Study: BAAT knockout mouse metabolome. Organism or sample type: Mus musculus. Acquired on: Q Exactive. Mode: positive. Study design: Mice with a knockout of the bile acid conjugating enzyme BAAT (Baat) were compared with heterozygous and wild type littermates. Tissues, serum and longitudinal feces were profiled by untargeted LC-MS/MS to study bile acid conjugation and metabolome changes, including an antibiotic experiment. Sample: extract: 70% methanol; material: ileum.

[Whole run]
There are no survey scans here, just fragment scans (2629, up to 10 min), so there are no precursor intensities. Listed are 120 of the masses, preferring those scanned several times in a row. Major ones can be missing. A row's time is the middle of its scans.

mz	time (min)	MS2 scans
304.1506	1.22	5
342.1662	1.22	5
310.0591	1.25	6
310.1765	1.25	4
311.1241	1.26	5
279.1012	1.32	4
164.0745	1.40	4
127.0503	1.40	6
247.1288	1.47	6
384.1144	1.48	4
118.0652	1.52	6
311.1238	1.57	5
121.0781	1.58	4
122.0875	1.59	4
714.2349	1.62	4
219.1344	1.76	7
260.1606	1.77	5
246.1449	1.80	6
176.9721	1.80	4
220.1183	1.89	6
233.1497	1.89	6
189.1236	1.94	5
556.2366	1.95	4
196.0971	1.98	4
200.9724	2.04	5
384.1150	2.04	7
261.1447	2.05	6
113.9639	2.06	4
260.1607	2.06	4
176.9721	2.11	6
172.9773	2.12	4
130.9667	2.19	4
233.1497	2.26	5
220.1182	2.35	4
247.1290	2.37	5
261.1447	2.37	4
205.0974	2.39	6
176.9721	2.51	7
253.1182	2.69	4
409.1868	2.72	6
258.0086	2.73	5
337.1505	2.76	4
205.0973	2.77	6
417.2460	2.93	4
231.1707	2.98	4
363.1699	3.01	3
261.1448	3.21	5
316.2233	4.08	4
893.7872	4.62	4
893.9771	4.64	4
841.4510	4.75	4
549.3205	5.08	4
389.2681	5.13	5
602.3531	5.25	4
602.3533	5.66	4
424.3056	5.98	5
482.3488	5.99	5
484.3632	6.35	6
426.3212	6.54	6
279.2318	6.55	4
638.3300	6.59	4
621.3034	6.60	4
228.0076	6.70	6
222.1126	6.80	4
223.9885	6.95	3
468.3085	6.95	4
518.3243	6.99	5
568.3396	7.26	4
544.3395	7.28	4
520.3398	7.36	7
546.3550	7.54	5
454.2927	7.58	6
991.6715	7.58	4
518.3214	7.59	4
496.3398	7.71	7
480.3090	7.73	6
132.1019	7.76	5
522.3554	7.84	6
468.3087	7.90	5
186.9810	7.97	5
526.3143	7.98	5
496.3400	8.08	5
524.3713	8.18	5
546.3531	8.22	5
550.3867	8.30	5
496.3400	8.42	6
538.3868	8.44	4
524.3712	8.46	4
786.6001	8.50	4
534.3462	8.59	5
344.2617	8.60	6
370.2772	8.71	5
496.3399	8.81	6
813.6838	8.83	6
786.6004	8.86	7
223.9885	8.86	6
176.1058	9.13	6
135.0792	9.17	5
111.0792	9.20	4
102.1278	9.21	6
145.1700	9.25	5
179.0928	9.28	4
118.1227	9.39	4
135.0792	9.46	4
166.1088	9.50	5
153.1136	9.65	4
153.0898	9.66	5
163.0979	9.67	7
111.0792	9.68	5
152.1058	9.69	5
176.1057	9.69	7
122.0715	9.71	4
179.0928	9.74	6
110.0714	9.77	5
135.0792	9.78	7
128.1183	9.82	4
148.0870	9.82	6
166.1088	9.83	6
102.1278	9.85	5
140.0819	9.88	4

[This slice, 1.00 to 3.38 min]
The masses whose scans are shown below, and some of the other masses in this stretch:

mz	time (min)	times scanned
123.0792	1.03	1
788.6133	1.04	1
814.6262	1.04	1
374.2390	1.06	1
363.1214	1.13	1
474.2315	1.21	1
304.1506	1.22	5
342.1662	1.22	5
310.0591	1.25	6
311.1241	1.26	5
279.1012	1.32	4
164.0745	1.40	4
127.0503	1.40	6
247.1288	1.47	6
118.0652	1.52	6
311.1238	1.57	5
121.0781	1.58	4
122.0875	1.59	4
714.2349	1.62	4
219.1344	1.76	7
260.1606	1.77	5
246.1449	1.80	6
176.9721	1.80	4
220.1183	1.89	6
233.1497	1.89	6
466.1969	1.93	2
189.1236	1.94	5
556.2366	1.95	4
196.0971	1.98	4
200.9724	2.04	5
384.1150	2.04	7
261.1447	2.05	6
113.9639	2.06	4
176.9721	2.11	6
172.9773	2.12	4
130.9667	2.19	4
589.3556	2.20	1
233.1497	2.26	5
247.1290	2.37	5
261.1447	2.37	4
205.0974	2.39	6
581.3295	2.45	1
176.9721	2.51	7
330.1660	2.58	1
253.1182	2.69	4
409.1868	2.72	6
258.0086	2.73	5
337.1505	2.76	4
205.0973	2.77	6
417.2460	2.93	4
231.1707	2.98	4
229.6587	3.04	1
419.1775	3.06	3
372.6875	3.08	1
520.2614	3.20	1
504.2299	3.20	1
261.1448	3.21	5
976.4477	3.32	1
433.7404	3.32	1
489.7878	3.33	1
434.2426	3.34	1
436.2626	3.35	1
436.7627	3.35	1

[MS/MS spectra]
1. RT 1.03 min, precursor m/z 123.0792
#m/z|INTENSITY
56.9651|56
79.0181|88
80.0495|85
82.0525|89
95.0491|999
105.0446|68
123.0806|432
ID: Composition C8H11O+; not identified further. Confidence 0.92.
Annotated peaks:
- m/z 123.0806 C8H11O+ precursor
- m/z 95.0491 C6H7O+ (C2H4 lost)
- m/z 79.0181 C5H3O+ (C3H8 lost)

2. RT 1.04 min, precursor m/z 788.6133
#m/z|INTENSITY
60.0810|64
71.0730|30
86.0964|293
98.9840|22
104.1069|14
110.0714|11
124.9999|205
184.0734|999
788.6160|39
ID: phosphatidylcholine; PC 36:1; C44H86NO8P; [M+H]+.
Annotated peaks:
- m/z 788.6160 C44H87NO8P+ precursor
- m/z 184.0734 C5H15NO4P+
- m/z 124.9999 C2H6O4P+
- m/z 86.0964 C5H12N+
- m/z 60.0810 C3H10N+

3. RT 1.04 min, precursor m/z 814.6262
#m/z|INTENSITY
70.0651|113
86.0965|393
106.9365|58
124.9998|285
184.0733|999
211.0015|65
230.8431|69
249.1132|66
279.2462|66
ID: By mass alone: 86.0965 C5H12N+, 70.0651 C4H8N+.

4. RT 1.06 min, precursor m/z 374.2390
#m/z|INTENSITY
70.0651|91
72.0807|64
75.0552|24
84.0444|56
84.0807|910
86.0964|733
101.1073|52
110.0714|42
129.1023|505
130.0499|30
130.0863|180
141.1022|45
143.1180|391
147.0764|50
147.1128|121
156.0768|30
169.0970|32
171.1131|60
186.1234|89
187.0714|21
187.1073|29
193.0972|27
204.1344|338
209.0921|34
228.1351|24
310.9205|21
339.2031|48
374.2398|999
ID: Likely formula C16H31N5O5 ([M+H]+, ion C16H32N5O5+). Confidence 1.00. Likely class: Polypeptides.
Annotated peaks:
- m/z 374.2398 C16H32N5O5+ precursor
- m/z 339.2031 C16H27N4O4+ (H2O + NH3 lost)
- m/z 204.1344 C8H18N3O3+
- m/z 186.1234 C8H16N3O2+
- m/z 171.1131 C8H15N2O2+
- m/z 147.1128 C6H15N2O2+
- m/z 147.0764 C5H11N2O3+
- m/z 143.1180 C7H15N2O+
- m/z 141.1022 C7H13N2O+
- m/z 130.0863 C6H12NO2+
- m/z 129.1023 C6H13N2O+
- m/z 110.0714 C5H8N3+
- m/z 101.1073 C5H13N2+
- m/z 86.0964 C5H12N+
- m/z 84.0807 C5H10N+
- m/z 84.0444 C4H6NO+
- m/z 72.0807 C4H10N+
- m/z 70.0651 C4H8N+
Possible structures for C16H31N5O5 [M+H]+ (probability):
- CC(C)CC(NC(=O)CN)C(=O)NCC(=O)NC(CCCCN)C(=O)O (in silico): 0.19
- other: 0.81

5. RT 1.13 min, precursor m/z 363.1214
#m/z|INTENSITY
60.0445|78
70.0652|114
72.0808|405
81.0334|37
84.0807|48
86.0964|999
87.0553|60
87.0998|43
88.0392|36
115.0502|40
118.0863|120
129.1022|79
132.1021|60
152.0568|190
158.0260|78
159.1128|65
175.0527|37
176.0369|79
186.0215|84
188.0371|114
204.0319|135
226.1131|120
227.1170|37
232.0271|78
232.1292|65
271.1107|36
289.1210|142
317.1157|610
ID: Precursor loses CH2O2 to 317.1157, C2H2O3 to 289.1210. By mass alone: 159.1128 C7H15N2O2+, 132.1021 C6H14NO2+, 129.1022 C6H13N2O+, 118.0863 C5H12NO2+, 87.0553 C3H7N2O+, 86.0964 C5H12N+, 72.0808 C4H10N+, 70.0652 C4H8N+, 60.0445 C2H6NO+. Often a marker: 86.0964 (leucine or isoleucine immonium); isomers are possible. Formula candidates: C14H23N2O7S+, score 0.25.

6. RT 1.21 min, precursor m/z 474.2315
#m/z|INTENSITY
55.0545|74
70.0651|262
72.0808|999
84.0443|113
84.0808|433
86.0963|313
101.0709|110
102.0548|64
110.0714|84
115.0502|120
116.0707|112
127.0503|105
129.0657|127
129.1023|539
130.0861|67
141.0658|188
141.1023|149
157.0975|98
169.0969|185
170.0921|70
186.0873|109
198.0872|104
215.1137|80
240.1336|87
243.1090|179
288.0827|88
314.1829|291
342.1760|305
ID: Likely formula C21H33N5O6 ([M+Na]+, ion C21H33N5NaO6+). Another ion of the same compound would help confirm this. Confidence 0.71.
Annotated peaks:
- m/z 243.1090 C9H15N4O4+
- m/z 240.1336 C11H18N3O3+
- m/z 215.1137 C8H15N4O3+
- m/z 198.0872 C8H12N3O3+
- m/z 186.0873 C7H12N3O3+
- m/z 170.0921 C7H12N3O2+
- m/z 169.0969 C8H13N2O2+
- m/z 157.0975 C7H13N2O2+
- m/z 141.1023 C7H13N2O+
- m/z 141.0658 C6H9N2O2+
- m/z 130.0861 C6H12NO2+
- m/z 129.1023 C6H13N2O+
- m/z 129.0657 C5H9N2O2+
- m/z 127.0503 C5H7N2O2+
- m/z 116.0707 C5H10NO2+
- m/z 115.0502 C4H7N2O2+
- m/z 110.0714 C5H8N3+
- m/z 102.0548 C4H8NO2+
- m/z 101.0709 C4H9N2O+
- m/z 86.0963 C5H12N+
- m/z 84.0808 C5H10N+
- m/z 84.0443 C4H6NO+
- m/z 72.0808 C4H10N+
- m/z 70.0651 C4H8N+
- m/z 55.0545 C4H7+

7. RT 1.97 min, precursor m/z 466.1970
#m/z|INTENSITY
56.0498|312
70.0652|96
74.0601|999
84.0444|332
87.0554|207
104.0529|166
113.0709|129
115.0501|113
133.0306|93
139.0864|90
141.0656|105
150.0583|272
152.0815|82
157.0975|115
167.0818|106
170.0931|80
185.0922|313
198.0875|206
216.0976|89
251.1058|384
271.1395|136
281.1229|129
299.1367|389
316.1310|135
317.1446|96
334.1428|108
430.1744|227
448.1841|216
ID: Likely formula C17H31N5O8S ([M+H]+, ion C17H32N5O8S+). Confidence 0.97. Likely class: Polypeptides.
Annotated peaks:
- m/z 430.1744 C17H28N5O6S+ (2 H2O lost)
- m/z 334.1428 C13H24N3O5S+
- m/z 317.1446 C12H21N4O6+
- m/z 281.1229 C11H21O8+
- m/z 216.0976 C8H14N3O4+
- m/z 198.0875 C8H12N3O3+
- m/z 185.0922 C8H13N2O3+
- m/z 170.0931 C7H12N3O2+
- m/z 167.0818 C8H11N2O2+
- m/z 157.0975 C7H13N2O2+
- m/z 152.0815 C7H10N3O+
- m/z 150.0583 C5H12NO2S+
- m/z 141.0656 C6H9N2O2+
- m/z 139.0864 C7H11N2O+
- m/z 115.0501 C4H7N2O2+
- m/z 113.0709 C5H9N2O+
- m/z 104.0529 C4H10NS+
- m/z 87.0554 C3H7N2O+
- m/z 84.0444 C4H6NO+
- m/z 74.0601 C3H8NO+
- m/z 70.0652 C4H8N+
- m/z 56.0498 C3H6N+

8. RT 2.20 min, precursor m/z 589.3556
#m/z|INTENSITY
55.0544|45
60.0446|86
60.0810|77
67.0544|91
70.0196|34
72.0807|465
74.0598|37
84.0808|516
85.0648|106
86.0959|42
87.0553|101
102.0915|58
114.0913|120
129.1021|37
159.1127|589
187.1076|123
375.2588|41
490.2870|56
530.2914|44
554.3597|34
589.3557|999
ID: Composition C26H49N6O9+; not identified further. Another ion of the same compound would help confirm this. Confidence 0.91.
Annotated peaks:
- m/z 589.3557 C26H49N6O9+ precursor
- m/z 490.2870 C21H40N5O8+ (C5H9NO lost)
- m/z 375.2588 C17H35N4O5+
- m/z 187.1076 C8H15N2O3+
- m/z 159.1127 C7H15N2O2+
- m/z 129.1021 C6H13N2O+
- m/z 114.0913 C6H12NO+
- m/z 102.0915 C5H12NO+
- m/z 87.0553 C3H7N2O+
- m/z 86.0959 C5H12N+
- m/z 85.0648 C5H9O+
- m/z 84.0808 C5H10N+
- m/z 74.0598 C3H8NO+
- m/z 72.0807 C4H10N+
- m/z 67.0544 C5H7+
- m/z 60.0810 C3H10N+
- m/z 60.0446 C2H6NO+
- m/z 55.0544 C4H7+

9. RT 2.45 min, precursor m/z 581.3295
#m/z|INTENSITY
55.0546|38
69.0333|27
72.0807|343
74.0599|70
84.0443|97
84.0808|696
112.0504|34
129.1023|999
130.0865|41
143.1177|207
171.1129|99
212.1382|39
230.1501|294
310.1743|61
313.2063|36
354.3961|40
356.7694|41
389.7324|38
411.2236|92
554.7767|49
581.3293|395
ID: Likely formula C27H44N6O8 ([M+H]+, ion C27H45N6O8+). Confidence 0.99. Likely class: Carboxylic acids and derivatives.
Annotated peaks:
- m/z 581.3293 C27H45N6O8+ precursor
- m/z 411.2236 C19H31N4O6+
- m/z 230.1501 C10H20N3O3+
- m/z 171.1129 C8H15N2O2+
- m/z 143.1177 C7H15N2O+
- m/z 130.0865 C6H12NO2+
- m/z 129.1023 C6H13N2O+
- m/z 84.0808 C5H10N+
- m/z 84.0443 C4H6NO+
- m/z 74.0599 C3H8NO+
- m/z 72.0807 C4H10N+
Possible structures for C27H44N6O8 [M+H]+ (probability):
- CC(N)C(=O)NC(C(=O)NC(C(=O)NC(CCCCN)C(=O)NC(Cc1ccc(O)cc1)C(=O)O)C(C)O)C(C)C (in silico): 0.17
- other: 0.83

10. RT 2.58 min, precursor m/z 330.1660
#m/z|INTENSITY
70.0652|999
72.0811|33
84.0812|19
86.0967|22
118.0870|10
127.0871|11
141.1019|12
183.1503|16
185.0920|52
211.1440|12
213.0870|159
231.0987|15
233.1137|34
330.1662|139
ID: Likely formula C14H23N3O6 ([M+H]+, ion C14H24N3O6+). Confidence 1.00.
Annotated peaks:
- m/z 330.1662 C14H24N3O6+ precursor
- m/z 213.0870 C9H13N2O4+
- m/z 185.0920 C8H13N2O3+
- m/z 70.0652 C4H8N+
Possible structures for C14H23N3O6 [M+H]+ (probability):
- Pro-Asp-Val, CC(C)C(NC(=O)C(CC(=O)O)NC(=O)C1CCCN1)C(=O)O: 0.48
- other: 0.52

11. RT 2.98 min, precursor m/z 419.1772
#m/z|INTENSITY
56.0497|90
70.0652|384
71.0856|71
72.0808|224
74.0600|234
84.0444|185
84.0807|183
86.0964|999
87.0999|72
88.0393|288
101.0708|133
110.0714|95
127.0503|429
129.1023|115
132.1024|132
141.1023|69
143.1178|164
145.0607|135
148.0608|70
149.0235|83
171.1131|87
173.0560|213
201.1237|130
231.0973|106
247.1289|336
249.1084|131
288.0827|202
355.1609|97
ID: Likely formula C16H26N4O9 ([M+H]+, ion C16H27N4O9+). Confidence 0.95. Likely class: Polypeptides.
Annotated peaks:
- m/z 355.1609 C15H23N4O6+ (CH2O2 + H2O lost)
- m/z 288.0827 C10H14N3O7+
- m/z 249.1084 C9H17N2O6+
- m/z 247.1289 C10H19N2O5+
- m/z 231.0973 C9H15N2O5+
- m/z 201.1237 C9H17N2O3+
- m/z 173.0560 C6H9N2O4+
- m/z 171.1131 C8H15N2O2+
- m/z 149.0235 C8H5O3+
- m/z 148.0608 C5H10NO4+
- m/z 145.0607 C5H9N2O3+
- m/z 143.1178 C7H15N2O+
- m/z 141.1023 C7H13N2O+
- m/z 132.1024 C6H14NO2+
- m/z 129.1023 C6H13N2O+
- m/z 127.0503 C5H7N2O2+
- m/z 110.0714 C5H8N3+
- m/z 101.0708 C4H9N2O+
- m/z 88.0393 C3H6NO2+
- m/z 86.0964 C5H12N+
- m/z 84.0807 C5H10N+
- m/z 84.0444 C4H6NO+
- m/z 74.0600 C3H8NO+
- m/z 72.0808 C4H10N+
- m/z 71.0856 C5H11+
- m/z 70.0652 C4H8N+
- m/z 56.0497 C3H6N+
Possible structures for C16H26N4O9 [M+H]+ (probability):
- CC(C)CC(NC(=O)C(CC(=O)O)NC(=O)C(CC(=O)O)NC(=O)CN)C(=O)O (in silico): 0.07
- CCC(C)C(NC(=O)C(CC(=O)O)NC(=O)C(CC(=O)O)NC(=O)CN)C(=O)O (in silico): 0.05
- other: 0.88

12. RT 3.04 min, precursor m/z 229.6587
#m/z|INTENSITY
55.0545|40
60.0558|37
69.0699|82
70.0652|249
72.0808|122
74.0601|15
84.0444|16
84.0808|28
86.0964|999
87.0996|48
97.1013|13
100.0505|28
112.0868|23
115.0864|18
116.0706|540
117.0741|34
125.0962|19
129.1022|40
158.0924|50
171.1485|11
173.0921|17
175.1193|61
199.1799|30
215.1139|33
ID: Not annotated.

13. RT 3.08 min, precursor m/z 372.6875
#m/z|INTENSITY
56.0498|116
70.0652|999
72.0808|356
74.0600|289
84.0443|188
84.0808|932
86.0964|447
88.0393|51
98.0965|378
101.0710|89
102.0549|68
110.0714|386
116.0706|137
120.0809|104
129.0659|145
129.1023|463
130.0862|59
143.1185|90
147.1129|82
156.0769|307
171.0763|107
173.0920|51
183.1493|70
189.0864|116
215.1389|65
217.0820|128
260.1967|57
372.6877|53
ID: By mass alone: 171.0763 C7H11N2O3+, 156.0769 C6H10N3O2+, 147.1129 C6H15N2O2+, 143.1185 C7H15N2O+, 130.0862 C6H12NO2+, 129.1023 C6H13N2O+, 129.0659 C5H9N2O2+, 120.0809 C8H10N+, 116.0706 C5H10NO2+, 110.0714 C5H8N3+, 102.0549 C4H8NO2+, 101.0710 C4H9N2O+, 98.0965 C6H12N+, 88.0393 C3H6NO2+, 86.0964 C5H12N+, 84.0808 C5H10N+, 84.0443 C4H6NO+, 74.0600 C3H8NO+, 72.0808 C4H10N+, 70.0652 C4H8N+, 56.0498 C3H6N+. Often a marker: 110.0714 (histidine immonium), 86.0964 (leucine or isoleucine immonium), 84.0808 (lysine or pipecolate immonium); isomers are possible.

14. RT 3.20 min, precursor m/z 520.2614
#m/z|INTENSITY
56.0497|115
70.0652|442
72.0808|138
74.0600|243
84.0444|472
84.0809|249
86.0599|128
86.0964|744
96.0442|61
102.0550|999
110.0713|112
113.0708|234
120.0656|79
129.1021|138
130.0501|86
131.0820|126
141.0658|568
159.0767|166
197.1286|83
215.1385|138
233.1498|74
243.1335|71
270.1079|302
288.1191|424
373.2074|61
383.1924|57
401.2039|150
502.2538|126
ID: Likely formula C21H37N5O10 ([M+H]+, ion C21H38N5O10+). Confidence 0.95. Likely class: Polypeptides.
Annotated peaks:
- m/z 401.2039 C17H29N4O7+
- m/z 288.1191 C11H18N3O6+
- m/z 270.1079 C11H16N3O5+
- m/z 243.1335 C11H19N2O4+
- m/z 233.1498 C10H21N2O4+
- m/z 215.1385 C10H19N2O3+
- m/z 197.1286 C10H17N2O2+
- m/z 159.0767 C6H11N2O3+
- m/z 141.0658 C6H9N2O2+
- m/z 131.0820 C5H11N2O2+
- m/z 130.0501 C5H8NO3+
- m/z 129.1021 C6H13N2O+
- m/z 120.0656 C4H10NO3+
- m/z 113.0708 C5H9N2O+
- m/z 110.0713 C5H8N3+
- m/z 102.0550 C4H8NO2+
- m/z 96.0442 C5H6NO+
- m/z 86.0964 C5H12N+
- m/z 86.0599 C4H8NO+
- m/z 84.0809 C5H10N+
- m/z 84.0444 C4H6NO+
- m/z 74.0600 C3H8NO+
- m/z 72.0808 C4H10N+
- m/z 70.0652 C4H8N+
- m/z 56.0497 C3H6N+
Possible structures for C21H37N5O10 [M+H]+ (probability):
- CC(C)CC(NC(=O)C(CCC(=O)O)NC(=O)C(NC(=O)CN)C(C)O)C(=O)NC(C(=O)O)C(C)O (in silico): 0.14
- other: 0.86

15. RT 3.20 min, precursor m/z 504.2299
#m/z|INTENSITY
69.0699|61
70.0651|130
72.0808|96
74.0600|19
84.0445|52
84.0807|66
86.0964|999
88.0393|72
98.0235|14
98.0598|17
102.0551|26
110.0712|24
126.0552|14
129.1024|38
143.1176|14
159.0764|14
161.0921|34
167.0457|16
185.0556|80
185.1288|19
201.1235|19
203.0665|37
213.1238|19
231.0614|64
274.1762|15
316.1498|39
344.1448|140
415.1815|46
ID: Likely formula C20H33N5O10 ([M+H]+, ion C20H34N5O10+). Confidence 0.94.
Annotated peaks:
- m/z 415.1815 C17H27N4O8+ (C3H7NO2 lost)
- m/z 344.1448 C14H22N3O7+
- m/z 231.0614 C8H11N2O6+
- m/z 185.0556 C7H9N2O4+
- m/z 88.0393 C3H6NO2+
- m/z 86.0964 C5H12N+
- m/z 84.0807 C5H10N+
- m/z 84.0445 C4H6NO+
- m/z 72.0808 C4H10N+
- m/z 70.0651 C4H8N+
- m/z 69.0699 C5H9+

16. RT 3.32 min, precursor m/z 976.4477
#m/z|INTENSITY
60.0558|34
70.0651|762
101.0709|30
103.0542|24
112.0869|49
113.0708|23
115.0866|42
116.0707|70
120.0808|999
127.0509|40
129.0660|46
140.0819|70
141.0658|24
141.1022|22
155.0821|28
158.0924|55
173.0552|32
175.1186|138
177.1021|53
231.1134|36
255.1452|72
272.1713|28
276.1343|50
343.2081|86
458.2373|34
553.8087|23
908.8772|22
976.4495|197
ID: [M+H]+ of C41H61N13O15; a weak lead is CC(N)C(=O)NCC(=O)NC(Cc1ccccc1)C(=O)NC(C)C(=O)NCC(=O)NC(CC(=O)O)C(=O)NC(CC(=O)O)C(=O)NC(C)C(=O)N1CCCC1C(=O)NC(CCCN=C(N)N)C(=O)O or something close to it. Confidence 0.51.
Annotated peaks:
- m/z 976.4495 C41H62N13O15+ precursor
- m/z 276.1343 C14H18N3O3+
- m/z 255.1452 C11H19N4O3+
- m/z 177.1021 C10H13N2O+
- m/z 175.1186 C6H15N4O2+
- m/z 158.0924 C6H12N3O2+
- m/z 140.0819 C6H10N3O+
- m/z 129.0660 C5H9N2O2+
- m/z 127.0509 C5H7N2O2+
- m/z 120.0808 C8H10N+
- m/z 116.0707 C5H10NO2+
- m/z 115.0866 C5H11N2O+
- m/z 112.0869 C5H10N3+
- m/z 70.0651 C4H8N+
Possible structures for C41H61N13O15 [M+H]+ (probability):
- CC(N)C(=O)NCC(=O)NC(Cc1ccccc1)C(=O)NC(C)C(=O)NCC(=O)NC(CC(=O)O)C(=O)NC(CC(=O)O)C(=O)NC(C)C(=O)N1CCCC1C(=O)NC(CCCN=C(N)N)C(=O)O: 0.29
- other: 0.71

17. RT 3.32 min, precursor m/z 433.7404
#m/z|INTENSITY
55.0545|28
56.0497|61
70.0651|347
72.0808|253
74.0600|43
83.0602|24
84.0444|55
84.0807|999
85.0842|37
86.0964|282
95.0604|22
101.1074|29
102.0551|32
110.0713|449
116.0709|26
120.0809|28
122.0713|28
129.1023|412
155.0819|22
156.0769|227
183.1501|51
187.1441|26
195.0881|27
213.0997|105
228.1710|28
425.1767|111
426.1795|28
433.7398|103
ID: By mass alone: 156.0769 C6H10N3O2+, 129.1023 C6H13N2O+, 110.0713 C5H8N3+, 86.0964 C5H12N+, 84.0807 C5H10N+, 84.0444 C4H6NO+, 72.0808 C4H10N+, 70.0651 C4H8N+, 56.0497 C3H6N+. Often a marker: 110.0713 (histidine immonium), 86.0964 (leucine or isoleucine immonium), 84.0807 (lysine or pipecolate immonium); isomers are possible.

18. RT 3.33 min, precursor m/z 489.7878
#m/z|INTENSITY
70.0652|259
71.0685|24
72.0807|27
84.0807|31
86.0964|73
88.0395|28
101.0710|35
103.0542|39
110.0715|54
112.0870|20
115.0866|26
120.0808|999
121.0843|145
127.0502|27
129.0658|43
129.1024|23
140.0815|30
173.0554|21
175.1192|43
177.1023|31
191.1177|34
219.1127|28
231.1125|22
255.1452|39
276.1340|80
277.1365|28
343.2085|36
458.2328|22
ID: By mass alone: 120.0808 C8H10N+, 110.0715 C5H8N3+, 86.0964 C5H12N+, 70.0652 C4H8N+. Often a marker: 120.0808 (phenylalanine immonium), 70.0652 (proline immonium); isomers are possible.

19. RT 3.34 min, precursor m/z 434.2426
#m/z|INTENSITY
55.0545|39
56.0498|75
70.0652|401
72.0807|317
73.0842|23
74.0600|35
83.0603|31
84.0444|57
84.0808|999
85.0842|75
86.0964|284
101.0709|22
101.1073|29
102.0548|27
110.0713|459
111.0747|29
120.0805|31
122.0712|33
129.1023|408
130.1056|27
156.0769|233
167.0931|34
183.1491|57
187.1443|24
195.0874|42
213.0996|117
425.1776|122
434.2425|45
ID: By mass alone: 156.0769 C6H10N3O2+, 129.1023 C6H13N2O+, 110.0713 C5H8N3+, 86.0964 C5H12N+, 84.0808 C5H10N+, 84.0444 C4H6NO+, 72.0807 C4H10N+, 70.0652 C4H8N+, 56.0498 C3H6N+. Often a marker: 110.0713 (histidine immonium), 86.0964 (leucine or isoleucine immonium), 84.0808 (lysine or pipecolate immonium); isomers are possible.

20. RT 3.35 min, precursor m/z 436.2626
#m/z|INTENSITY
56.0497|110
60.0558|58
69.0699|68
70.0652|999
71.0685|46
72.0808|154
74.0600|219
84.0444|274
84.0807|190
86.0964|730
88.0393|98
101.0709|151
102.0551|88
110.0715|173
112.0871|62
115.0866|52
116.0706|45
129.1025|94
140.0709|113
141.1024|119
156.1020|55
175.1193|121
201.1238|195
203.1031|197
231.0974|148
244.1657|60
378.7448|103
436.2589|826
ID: By mass alone: 156.1020 C8H14NO2+, 141.1024 C7H13N2O+, 140.0709 C7H10NO2+, 129.1025 C6H13N2O+, 115.0866 C5H11N2O+, 112.0871 C5H10N3+, 110.0715 C5H8N3+, 102.0551 C4H8NO2+, 101.0709 C4H9N2O+, 88.0393 C3H6NO2+, 86.0964 C5H12N+, 84.0807 C5H10N+, 84.0444 C4H6NO+, 74.0600 C3H8NO+, 72.0808 C4H10N+, 70.0652 C4H8N+, 69.0699 C5H9+, 56.0497 C3H6N+. Often a marker: 110.0715 (histidine immonium), 86.0964 (leucine or isoleucine immonium), 84.0807 (lysine or pipecolate immonium); isomers are possible.

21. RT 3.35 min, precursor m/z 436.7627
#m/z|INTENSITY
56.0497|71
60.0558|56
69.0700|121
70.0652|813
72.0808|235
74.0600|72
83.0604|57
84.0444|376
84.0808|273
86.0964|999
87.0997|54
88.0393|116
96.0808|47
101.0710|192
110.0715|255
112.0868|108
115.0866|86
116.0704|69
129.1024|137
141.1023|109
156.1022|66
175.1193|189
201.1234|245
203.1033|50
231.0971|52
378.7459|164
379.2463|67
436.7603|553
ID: By mass alone: 156.1022 C8H14NO2+, 141.1023 C7H13N2O+, 129.1024 C6H13N2O+, 116.0704 C5H10NO2+, 115.0866 C5H11N2O+, 112.0868 C5H10N3+, 110.0715 C5H8N3+, 101.0710 C4H9N2O+, 88.0393 C3H6NO2+, 86.0964 C5H12N+, 84.0808 C5H10N+, 84.0444 C4H6NO+, 83.0604 C4H7N2+, 74.0600 C3H8NO+, 72.0808 C4H10N+, 70.0652 C4H8N+, 69.0700 C5H9+, 56.0497 C3H6N+. Often a marker: 110.0715 (histidine immonium), 86.0964 (leucine or isoleucine immonium), 84.0808 (lysine or pipecolate immonium); isomers are possible.

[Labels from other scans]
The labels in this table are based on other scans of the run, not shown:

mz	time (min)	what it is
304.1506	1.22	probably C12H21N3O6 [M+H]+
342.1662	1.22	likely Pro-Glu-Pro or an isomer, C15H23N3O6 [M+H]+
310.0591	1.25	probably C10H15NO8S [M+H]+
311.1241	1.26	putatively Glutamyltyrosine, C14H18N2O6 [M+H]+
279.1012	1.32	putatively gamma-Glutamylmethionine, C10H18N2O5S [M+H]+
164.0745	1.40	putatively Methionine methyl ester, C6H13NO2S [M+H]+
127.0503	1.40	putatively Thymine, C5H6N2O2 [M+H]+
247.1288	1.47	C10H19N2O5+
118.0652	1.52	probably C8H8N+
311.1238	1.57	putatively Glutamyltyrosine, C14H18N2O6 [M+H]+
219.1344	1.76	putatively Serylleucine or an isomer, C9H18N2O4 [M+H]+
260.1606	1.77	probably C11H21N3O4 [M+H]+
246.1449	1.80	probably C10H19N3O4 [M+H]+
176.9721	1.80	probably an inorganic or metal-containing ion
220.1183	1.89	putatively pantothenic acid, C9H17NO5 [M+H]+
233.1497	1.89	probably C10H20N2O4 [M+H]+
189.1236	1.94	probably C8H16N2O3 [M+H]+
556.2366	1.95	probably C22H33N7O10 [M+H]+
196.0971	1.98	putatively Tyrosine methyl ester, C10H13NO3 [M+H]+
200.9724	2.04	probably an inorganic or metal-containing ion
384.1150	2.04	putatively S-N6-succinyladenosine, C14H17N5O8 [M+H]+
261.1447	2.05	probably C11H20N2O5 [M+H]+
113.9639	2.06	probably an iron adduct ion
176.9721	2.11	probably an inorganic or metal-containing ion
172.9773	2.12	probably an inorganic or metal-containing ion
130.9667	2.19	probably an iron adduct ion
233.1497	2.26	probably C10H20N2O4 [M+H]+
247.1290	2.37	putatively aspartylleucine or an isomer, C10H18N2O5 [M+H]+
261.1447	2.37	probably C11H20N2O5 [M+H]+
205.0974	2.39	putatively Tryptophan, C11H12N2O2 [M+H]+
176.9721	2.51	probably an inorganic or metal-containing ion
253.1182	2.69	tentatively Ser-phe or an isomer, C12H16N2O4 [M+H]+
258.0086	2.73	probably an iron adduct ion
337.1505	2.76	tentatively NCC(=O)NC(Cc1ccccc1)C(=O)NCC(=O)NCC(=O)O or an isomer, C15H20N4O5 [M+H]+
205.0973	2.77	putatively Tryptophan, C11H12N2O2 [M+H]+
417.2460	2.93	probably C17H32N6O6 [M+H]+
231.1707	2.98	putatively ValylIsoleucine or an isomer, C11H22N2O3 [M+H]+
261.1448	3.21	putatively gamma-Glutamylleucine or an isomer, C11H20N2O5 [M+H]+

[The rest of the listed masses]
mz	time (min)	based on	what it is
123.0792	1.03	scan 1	C8H11O+
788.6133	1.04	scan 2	PC 36:1, C44H86NO8P [M+H]+
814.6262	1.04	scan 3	not assigned
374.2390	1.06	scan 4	probably C16H31N5O5 [M+H]+
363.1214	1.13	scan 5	not assigned
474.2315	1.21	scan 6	probably C21H33N5O6 [M+Na]+
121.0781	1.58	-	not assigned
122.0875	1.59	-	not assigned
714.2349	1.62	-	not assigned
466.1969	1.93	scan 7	probably C17H31N5O8S [M+H]+
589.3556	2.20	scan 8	probably C26H49N6O9+
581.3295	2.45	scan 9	probably C27H44N6O8 [M+H]+
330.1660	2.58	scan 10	probably C14H23N3O6 [M+H]+
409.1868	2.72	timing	probably [2M+H]+ of the molecule that gives 205.0973 (putatively Tryptophan)
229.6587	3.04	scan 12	not assigned
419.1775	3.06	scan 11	probably C16H26N4O9 [M+H]+
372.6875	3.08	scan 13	not assigned
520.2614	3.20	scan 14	probably C21H37N5O10 [M+H]+
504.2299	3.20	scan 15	probably C20H33N5O10 [M+H]+
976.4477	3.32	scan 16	tentatively CC(N)C(=O)NCC(=O)NC(Cc1ccccc1)C(=O)NC(C)C(=O)NCC(=O)NC(CC(=O)O)C(=O)NC(CC(=O)O)C(=O)NC(C)C(=O)N1CCCC1C(=O)NC(CCCN=C(N)N)C(=O)O or an isomer, C41H61N13O15 [M+H]+
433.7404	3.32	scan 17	not assigned
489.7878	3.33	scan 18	not assigned
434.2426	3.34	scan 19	not assigned
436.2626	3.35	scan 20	not assigned
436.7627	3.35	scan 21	not assigned

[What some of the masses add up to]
- At 2.77 min, 2 masses probably come from one molecule, putatively Tryptophan (C11H12N2O2): 205.0973 [M+H]+ and 409.1868 [2M+H]+.